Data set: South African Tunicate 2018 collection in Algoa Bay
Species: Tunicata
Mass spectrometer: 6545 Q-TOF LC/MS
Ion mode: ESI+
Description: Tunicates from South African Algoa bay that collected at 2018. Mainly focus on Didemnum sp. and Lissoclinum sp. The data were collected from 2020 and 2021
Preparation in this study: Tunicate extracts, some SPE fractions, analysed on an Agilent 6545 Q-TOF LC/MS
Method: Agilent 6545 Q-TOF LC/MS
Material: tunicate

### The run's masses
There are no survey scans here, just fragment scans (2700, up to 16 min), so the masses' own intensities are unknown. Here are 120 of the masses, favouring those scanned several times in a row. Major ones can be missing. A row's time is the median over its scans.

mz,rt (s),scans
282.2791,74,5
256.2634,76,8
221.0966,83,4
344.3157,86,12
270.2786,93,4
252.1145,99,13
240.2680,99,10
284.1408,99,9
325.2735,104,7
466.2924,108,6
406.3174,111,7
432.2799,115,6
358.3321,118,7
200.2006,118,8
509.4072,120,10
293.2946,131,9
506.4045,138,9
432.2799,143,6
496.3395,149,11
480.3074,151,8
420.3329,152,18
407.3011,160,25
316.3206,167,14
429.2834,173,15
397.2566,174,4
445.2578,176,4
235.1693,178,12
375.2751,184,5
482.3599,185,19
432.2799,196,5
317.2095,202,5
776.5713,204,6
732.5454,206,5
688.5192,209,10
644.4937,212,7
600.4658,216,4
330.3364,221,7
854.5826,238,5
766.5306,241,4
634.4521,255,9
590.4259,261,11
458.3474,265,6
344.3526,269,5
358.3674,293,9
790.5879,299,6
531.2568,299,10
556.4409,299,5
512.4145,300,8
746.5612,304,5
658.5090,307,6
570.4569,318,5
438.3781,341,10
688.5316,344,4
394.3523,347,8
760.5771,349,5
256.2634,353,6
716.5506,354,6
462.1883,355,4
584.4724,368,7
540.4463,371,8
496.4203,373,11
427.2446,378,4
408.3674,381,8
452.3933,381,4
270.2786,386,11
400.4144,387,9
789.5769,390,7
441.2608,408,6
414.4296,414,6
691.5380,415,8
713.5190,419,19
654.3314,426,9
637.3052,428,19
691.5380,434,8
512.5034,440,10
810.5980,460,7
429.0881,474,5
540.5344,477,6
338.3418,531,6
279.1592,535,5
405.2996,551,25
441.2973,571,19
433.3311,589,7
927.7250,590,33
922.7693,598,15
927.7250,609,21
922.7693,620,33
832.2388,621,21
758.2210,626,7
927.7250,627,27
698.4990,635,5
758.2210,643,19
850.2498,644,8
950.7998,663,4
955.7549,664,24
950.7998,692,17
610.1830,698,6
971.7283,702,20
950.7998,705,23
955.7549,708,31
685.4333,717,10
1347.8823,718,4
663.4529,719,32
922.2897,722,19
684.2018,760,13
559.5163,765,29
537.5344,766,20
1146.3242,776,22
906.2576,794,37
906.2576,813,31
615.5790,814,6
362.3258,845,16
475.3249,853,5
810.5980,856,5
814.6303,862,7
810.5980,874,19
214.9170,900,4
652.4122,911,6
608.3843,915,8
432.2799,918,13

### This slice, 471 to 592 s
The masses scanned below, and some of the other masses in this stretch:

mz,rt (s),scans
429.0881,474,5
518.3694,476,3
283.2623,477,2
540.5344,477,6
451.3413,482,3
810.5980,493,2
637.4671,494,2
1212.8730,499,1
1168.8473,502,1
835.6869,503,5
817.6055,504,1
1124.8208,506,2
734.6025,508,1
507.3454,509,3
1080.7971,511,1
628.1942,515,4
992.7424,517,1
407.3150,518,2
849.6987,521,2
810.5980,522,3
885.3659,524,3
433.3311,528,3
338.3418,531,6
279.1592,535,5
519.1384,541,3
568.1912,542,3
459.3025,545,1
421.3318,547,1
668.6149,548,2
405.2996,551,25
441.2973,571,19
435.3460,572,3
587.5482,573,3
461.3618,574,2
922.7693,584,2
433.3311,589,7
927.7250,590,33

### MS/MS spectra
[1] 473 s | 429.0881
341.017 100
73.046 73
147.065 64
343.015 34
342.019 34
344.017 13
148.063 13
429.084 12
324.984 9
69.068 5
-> Reads as siloxane background ion.

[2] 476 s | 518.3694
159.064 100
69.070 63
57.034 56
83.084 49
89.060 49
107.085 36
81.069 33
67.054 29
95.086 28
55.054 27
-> The ion is C27H52NO8+.
Assigned peaks: m/z 55.054 C4H7+; m/z 57.034 C3H5O+; m/z 67.054 C5H7+; m/z 69.070 C5H9+; m/z 81.069 C6H9+; m/z 95.086 C7H11+; m/z 107.085 C8H11+

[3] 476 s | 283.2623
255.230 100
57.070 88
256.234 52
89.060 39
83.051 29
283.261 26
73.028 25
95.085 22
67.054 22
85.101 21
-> C18H35O2+; most likely C18H34O2 as [M+H]+. No structure assigned.
Assigned peaks: m/z 57.070 C4H9+; m/z 67.054 C5H7+; m/z 73.028 C3H5O2+; m/z 85.101 C6H13+; m/z 95.085 C7H11+; m/z 255.230 C16H31O2+ (C2H4 lost); m/z 283.261 C18H35O2+ precursor

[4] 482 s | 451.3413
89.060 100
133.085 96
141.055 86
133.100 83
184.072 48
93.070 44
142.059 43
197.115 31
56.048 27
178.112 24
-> Low-mass fragments fit 141.055 C7H9O3+, 93.070 C7H9+, 89.060 C4H9O2+. Commonly read as 89.060 (polyethylene glycol unit), though other structures fit.

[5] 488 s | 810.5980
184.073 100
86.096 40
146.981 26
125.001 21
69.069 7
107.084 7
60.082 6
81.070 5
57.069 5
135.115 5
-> C46H85NO8P+; most likely C46H84NO8P as [M+H]+. No structure assigned. Class: Glycerophospholipids.
Assigned peaks: m/z 57.069 C4H9+; m/z 60.082 C3H10N+; m/z 69.069 C5H9+; m/z 81.070 C6H9+; m/z 86.096 C5H12N+

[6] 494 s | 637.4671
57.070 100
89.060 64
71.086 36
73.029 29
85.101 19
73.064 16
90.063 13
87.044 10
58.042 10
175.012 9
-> Low-mass fragments fit 89.060 C4H9O2+, 87.044 C4H7O2+, 85.101 C6H13+, 73.029 C3H5O2+, 71.086 C5H11+, 57.070 C4H9+. Commonly read as 89.060 (polyethylene glycol unit), though other structures fit.

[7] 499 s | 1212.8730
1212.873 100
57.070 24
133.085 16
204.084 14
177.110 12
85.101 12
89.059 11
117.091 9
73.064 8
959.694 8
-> Low-mass fragments fit 89.059 C4H9O2+, 85.101 C6H13+, 57.070 C4H9+. Commonly read as 89.059 (polyethylene glycol unit), though other structures fit.

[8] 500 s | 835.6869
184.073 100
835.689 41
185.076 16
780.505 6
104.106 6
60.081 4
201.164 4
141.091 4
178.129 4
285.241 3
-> The ion is C46H96N2O8P+.
Assigned peaks: m/z 104.106 C5H14NO+; m/z 835.689 C46H96N2O8P+ precursor

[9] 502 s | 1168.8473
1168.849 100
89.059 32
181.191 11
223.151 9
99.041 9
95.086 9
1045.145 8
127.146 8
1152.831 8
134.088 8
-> Low-mass fragments fit 95.086 C7H11+, 89.059 C4H9O2+. Commonly read as 89.059 (polyethylene glycol unit), though other structures fit.

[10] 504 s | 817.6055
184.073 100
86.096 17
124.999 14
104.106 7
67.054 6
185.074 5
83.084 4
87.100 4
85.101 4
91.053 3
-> Low-mass fragments fit 86.096 C5H12N+, 67.054 C5H7+.

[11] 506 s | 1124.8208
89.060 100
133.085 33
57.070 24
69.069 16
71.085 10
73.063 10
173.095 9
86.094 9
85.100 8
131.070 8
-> Low-mass fragments fit 89.060 C4H9O2+, 85.100 C6H13+, 71.085 C5H11+, 69.069 C5H9+, 57.070 C4H9+. Commonly read as 89.060 (polyethylene glycol unit), though other structures fit.

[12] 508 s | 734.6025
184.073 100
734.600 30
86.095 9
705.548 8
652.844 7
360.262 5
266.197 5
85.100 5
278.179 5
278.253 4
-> Lipid: PC O-33:0 (C41H84NO7P, [M+H]+).
Assigned peaks: m/z 85.100 C6H13+; m/z 734.600 C41H85NO7P+ precursor

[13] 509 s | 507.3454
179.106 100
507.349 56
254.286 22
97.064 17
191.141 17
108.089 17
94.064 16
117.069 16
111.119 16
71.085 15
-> Low-mass fragments fit 71.085 C5H11+.

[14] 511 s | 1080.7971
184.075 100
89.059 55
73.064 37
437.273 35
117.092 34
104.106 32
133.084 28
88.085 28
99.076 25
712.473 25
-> Low-mass fragments fit 104.106 C5H14NO+, 89.059 C4H9O2+. Commonly read as 104.106 (choline), 89.059 (polyethylene glycol unit), though other structures fit.

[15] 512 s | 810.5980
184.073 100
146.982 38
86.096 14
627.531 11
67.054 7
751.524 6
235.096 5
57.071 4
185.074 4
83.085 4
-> C46H85NO8P+; most likely C46H84NO8P as [M+H]+. No structure assigned. Class: Glycerophospholipids. A better scan would help confirm this.
Assigned peaks: m/z 67.054 C5H7+; m/z 86.096 C5H12N+; m/z 235.096 C13H15O4+; m/z 627.531 C41H71O4+; m/z 751.524 C43H76O8P+ (C3H9N lost)

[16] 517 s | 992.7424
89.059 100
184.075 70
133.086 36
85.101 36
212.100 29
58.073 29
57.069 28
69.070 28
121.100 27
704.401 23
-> Low-mass fragments fit 121.100 C9H13+, 89.059 C4H9O2+, 85.101 C6H13+, 69.070 C5H9+, 57.069 C4H9+. Commonly read as 89.059 (polyethylene glycol unit), though other structures fit.

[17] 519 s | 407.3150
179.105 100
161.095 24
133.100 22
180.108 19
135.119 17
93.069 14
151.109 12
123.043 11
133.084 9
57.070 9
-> The ion is C25H43O4+. A better scan would help confirm this.

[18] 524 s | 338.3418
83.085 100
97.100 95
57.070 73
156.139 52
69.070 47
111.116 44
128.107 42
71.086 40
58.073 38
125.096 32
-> The ion is C22H44NO+.
Assigned peaks: m/z 57.070 C4H9+; m/z 69.070 C5H9+; m/z 71.086 C5H11+; m/z 83.085 C6H11+; m/z 111.116 C8H15+; m/z 125.096 C8H13O+; m/z 128.107 C7H14NO+; m/z 156.139 C9H18NO+

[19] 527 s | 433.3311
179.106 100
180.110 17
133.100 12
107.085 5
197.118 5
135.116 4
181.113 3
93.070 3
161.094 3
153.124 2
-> C27H45O4+; most likely C27H44O4 as [M+H]+. No structure assigned.
Assigned peaks: m/z 107.085 C8H11+; m/z 133.100 C10H13+; m/z 179.106 C11H15O2+; m/z 197.118 C11H17O3+

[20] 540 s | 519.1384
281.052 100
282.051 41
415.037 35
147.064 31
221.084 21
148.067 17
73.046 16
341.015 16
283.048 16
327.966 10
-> Reads as siloxane background ion.

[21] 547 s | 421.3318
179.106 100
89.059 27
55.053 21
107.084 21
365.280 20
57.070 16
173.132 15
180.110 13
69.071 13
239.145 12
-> Best ion formula, uncertain: C26H45O4+.
Assigned peaks: m/z 55.053 C4H7+; m/z 57.070 C4H9+; m/z 69.071 C5H9+; m/z 173.132 C13H17+; m/z 179.106 C11H15O2+

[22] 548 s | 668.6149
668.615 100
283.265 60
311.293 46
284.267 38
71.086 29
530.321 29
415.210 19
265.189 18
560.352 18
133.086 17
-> Low-mass fragments fit 133.086 C6H13O3+, 71.086 C5H11+. Commonly read as 133.086 (polyethylene glycol unit), though other structures fit.

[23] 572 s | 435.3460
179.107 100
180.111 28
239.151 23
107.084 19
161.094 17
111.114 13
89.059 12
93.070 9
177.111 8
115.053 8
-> Best ion formula, uncertain: C27H47O4+.
Possible structures for C27H46O4 [M+H]+ (probability): 3-O-palmitoylloliolide, CCCCCCCCCCCCCCCC(=O)OC1CC(C)(C)C2=CC(=O)OC2(C)C1 38%; something else 62%
Assigned peaks: m/z 93.070 C7H9+; m/z 115.053 C9H7+; m/z 179.107 C11H15O2+

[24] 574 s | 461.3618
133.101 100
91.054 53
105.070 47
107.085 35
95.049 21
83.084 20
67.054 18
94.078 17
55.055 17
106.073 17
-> Best ion formula, uncertain: C29H49O4+.
Assigned peaks: m/z 55.055 C4H7+; m/z 67.054 C5H7+; m/z 91.054 C7H7+; m/z 95.049 C6H7O+; m/z 105.070 C8H9+; m/z 107.085 C8H11+; m/z 133.101 C10H13+

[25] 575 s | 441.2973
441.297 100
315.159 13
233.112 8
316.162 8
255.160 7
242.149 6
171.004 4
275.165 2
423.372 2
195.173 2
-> C26H42NaO4+; most likely C26H42O4 as [M+Na]+. No structure assigned.

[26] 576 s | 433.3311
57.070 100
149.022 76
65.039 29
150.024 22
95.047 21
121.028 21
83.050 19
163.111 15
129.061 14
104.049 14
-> C27H45O4+; most likely C27H44O4 as [M+H]+. No structure assigned. Class: Benzene and substituted derivatives.
Possible structures for C27H44O4 [M+H]+ (probability): 2-O-decyl 1-O-nonyl benzene-1,2-dicarboxylate, CCCCCCCCCCOC(=O)c1ccccc1C(=O)OCCCCCCCCC 13%; CC(C)CCCCCCCOC(=O)c1ccccc1C(=O)OCCCCCCC(C)C 9%; 2-O-(6-methylheptyl) 1-O-undecyl benzene-1,2-dicarboxylate, CCCCCCCCCCCOC(=O)c1ccccc1C(=O)OCCCCCC(C)C 5%; 1-O-heptyl 2-O-(10-methylundecyl) benzene-1,2-dicarboxylate, CCCCCCCOC(=O)c1ccccc1C(=O)OCCCCCCCCCC(C)C 4%; 2-(17-methyloctadecoxycarbonyl)benzoic acid, CC(C)CCCCCCCCCCCCCCCCOC(=O)c1ccccc1C(=O)O 4%; something else 65%
Assigned peaks: m/z 57.070 C4H9+; m/z 65.039 C5H5+; m/z 83.050 C5H7O+; m/z 121.028 C7H5O2+; m/z 163.111 C11H15O+

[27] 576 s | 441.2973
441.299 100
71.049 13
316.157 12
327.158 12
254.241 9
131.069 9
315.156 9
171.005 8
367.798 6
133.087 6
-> Best ion formula, uncertain: C26H42NaO4+.
Possible structures for C26H42O4 [M+Na]+ (probability): Diisononyl phthalate, CC(C)CCCCCCOC(=O)c1ccccc1C(=O)OCCCCCCC(C)C 44%; something else 56%
Assigned peaks: m/z 71.049 C4H7O+; m/z 131.069 C6H11O3+; m/z 315.156 C17H24NaO4+; m/z 327.158 C18H24NaO4+; m/z 441.299 C26H42NaO4+ precursor

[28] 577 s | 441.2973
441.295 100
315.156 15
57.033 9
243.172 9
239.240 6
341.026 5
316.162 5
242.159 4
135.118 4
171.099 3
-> C26H42NaO4+; most likely C26H42O4 as [M+Na]+. No structure assigned. Class: Benzene and substituted derivatives.
Assigned peaks: m/z 57.033 C3H5O+; m/z 135.118 C10H15+; m/z 171.099 C7H16NaO3+; m/z 243.172 C15H24NaO+; m/z 315.156 C17H24NaO4+; m/z 441.295 C26H42NaO4+ precursor

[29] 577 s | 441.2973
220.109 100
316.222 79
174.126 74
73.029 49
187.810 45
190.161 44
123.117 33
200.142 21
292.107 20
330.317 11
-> Best ion formula, uncertain: C26H42NaO4+. A better scan would help confirm this.

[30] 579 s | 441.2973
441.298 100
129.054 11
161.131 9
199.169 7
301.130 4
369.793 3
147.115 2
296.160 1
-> Tentatively Maxacalcitol, C=C1C(=CC=C2CCCC3(C)C2CCC3C(C)OCCC(C)(C)O)CC(O)CC1O (C26H42O4, [M+Na]+).
Possible structures for C26H42O4 [M+Na]+ (probability): Maxacalcitol, C=C1C(=CC=C2CCCC3(C)C2CCC3C(C)OCCC(C)(C)O)CC(O)CC1O 64%; something else 36%
Assigned peaks: m/z 129.054 C6H9O3+; m/z 199.169 C12H23O2+; m/z 441.298 C26H42NaO4+ precursor

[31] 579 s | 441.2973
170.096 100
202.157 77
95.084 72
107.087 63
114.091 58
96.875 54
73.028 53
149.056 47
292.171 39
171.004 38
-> Best ion formula, uncertain: C26H42NaO4+.

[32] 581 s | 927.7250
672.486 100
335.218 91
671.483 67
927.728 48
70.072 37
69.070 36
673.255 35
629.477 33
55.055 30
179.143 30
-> Low-mass fragments fit 69.070 C5H9+, 55.055 C4H7+.

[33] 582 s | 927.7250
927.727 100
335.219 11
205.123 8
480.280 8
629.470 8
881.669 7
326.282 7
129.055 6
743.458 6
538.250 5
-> Low-mass fragments fit 129.055 C6H9O3+.

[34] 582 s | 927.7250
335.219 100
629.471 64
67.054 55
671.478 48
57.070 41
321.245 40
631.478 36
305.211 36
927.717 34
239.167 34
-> Low-mass fragments fit 67.054 C5H7+, 57.070 C4H9+.

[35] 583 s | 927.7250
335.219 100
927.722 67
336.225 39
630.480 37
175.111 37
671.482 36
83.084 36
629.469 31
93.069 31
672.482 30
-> No confident match or formula.

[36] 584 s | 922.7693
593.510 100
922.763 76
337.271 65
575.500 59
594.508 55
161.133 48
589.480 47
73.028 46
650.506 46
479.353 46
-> Low-mass fragments fit 73.028 C3H5O2+.

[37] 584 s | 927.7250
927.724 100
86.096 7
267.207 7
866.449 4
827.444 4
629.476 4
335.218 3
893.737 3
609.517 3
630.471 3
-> Mass differences fit H2S to 893.737. Low-mass fragments fit 86.096 C5H12N+. Commonly read as 86.096 (leucine or isoleucine immonium), though other structures fit.

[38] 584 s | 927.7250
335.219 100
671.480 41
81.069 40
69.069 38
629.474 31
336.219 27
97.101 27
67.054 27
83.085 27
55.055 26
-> Low-mass fragments fit 97.101 C7H13+, 83.085 C6H11+, 81.069 C6H9+, 69.069 C5H9+, 67.054 C5H7+, 55.055 C4H7+.

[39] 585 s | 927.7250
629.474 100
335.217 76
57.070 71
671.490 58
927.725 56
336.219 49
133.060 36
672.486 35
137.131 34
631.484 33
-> Low-mass fragments fit 57.070 C4H9+.

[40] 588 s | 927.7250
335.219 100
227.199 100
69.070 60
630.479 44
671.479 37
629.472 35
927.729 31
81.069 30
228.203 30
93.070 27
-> Low-mass fragments fit 93.070 C7H9+, 69.070 C5H9+.

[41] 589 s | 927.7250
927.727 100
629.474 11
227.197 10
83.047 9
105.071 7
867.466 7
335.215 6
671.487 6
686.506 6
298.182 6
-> Unassigned.

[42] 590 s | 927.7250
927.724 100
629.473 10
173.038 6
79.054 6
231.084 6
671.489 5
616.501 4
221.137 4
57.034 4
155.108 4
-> Low-mass fragments fit 79.054 C6H7+, 57.034 C3H5O+.

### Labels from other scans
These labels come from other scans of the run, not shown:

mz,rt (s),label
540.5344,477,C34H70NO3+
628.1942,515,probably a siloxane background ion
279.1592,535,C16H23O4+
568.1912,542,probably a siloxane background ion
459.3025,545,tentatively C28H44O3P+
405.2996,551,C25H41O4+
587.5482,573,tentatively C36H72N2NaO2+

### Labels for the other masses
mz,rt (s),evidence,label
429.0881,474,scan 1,probably a siloxane background ion
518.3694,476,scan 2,C27H52NO8+
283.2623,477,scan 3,probably C18H34O2 [M+H]+
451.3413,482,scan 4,unknown
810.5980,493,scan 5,probably C46H84NO8P [M+H]+
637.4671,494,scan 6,unknown
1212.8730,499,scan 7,unknown
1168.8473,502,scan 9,unknown
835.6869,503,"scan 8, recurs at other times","C46H96N2O8P+ (perhaps background, or a peak's tail)"
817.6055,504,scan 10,unknown
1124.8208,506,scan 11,unknown
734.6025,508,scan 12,"PC O-33:0, C41H84NO7P [M+H]+"
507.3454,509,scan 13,unknown
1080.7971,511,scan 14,unknown
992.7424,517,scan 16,unknown
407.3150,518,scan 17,probably C25H43O4+
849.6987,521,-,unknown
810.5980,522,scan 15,probably C46H84NO8P [M+H]+
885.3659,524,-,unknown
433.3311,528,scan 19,probably C27H44O4 [M+H]+
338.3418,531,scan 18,C22H44NO+
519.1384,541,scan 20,probably a siloxane background ion
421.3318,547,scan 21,tentatively C26H45O4+
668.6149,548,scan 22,unknown
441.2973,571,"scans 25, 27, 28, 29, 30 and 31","tentatively Maxacalcitol, C26H42O4 [M+Na]+"
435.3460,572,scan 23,tentatively C27H47O4+
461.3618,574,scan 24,tentatively C29H49O4+
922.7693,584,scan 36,unknown
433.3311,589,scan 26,probably C27H44O4 [M+H]+
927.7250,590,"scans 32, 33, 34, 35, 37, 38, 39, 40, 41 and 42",unknown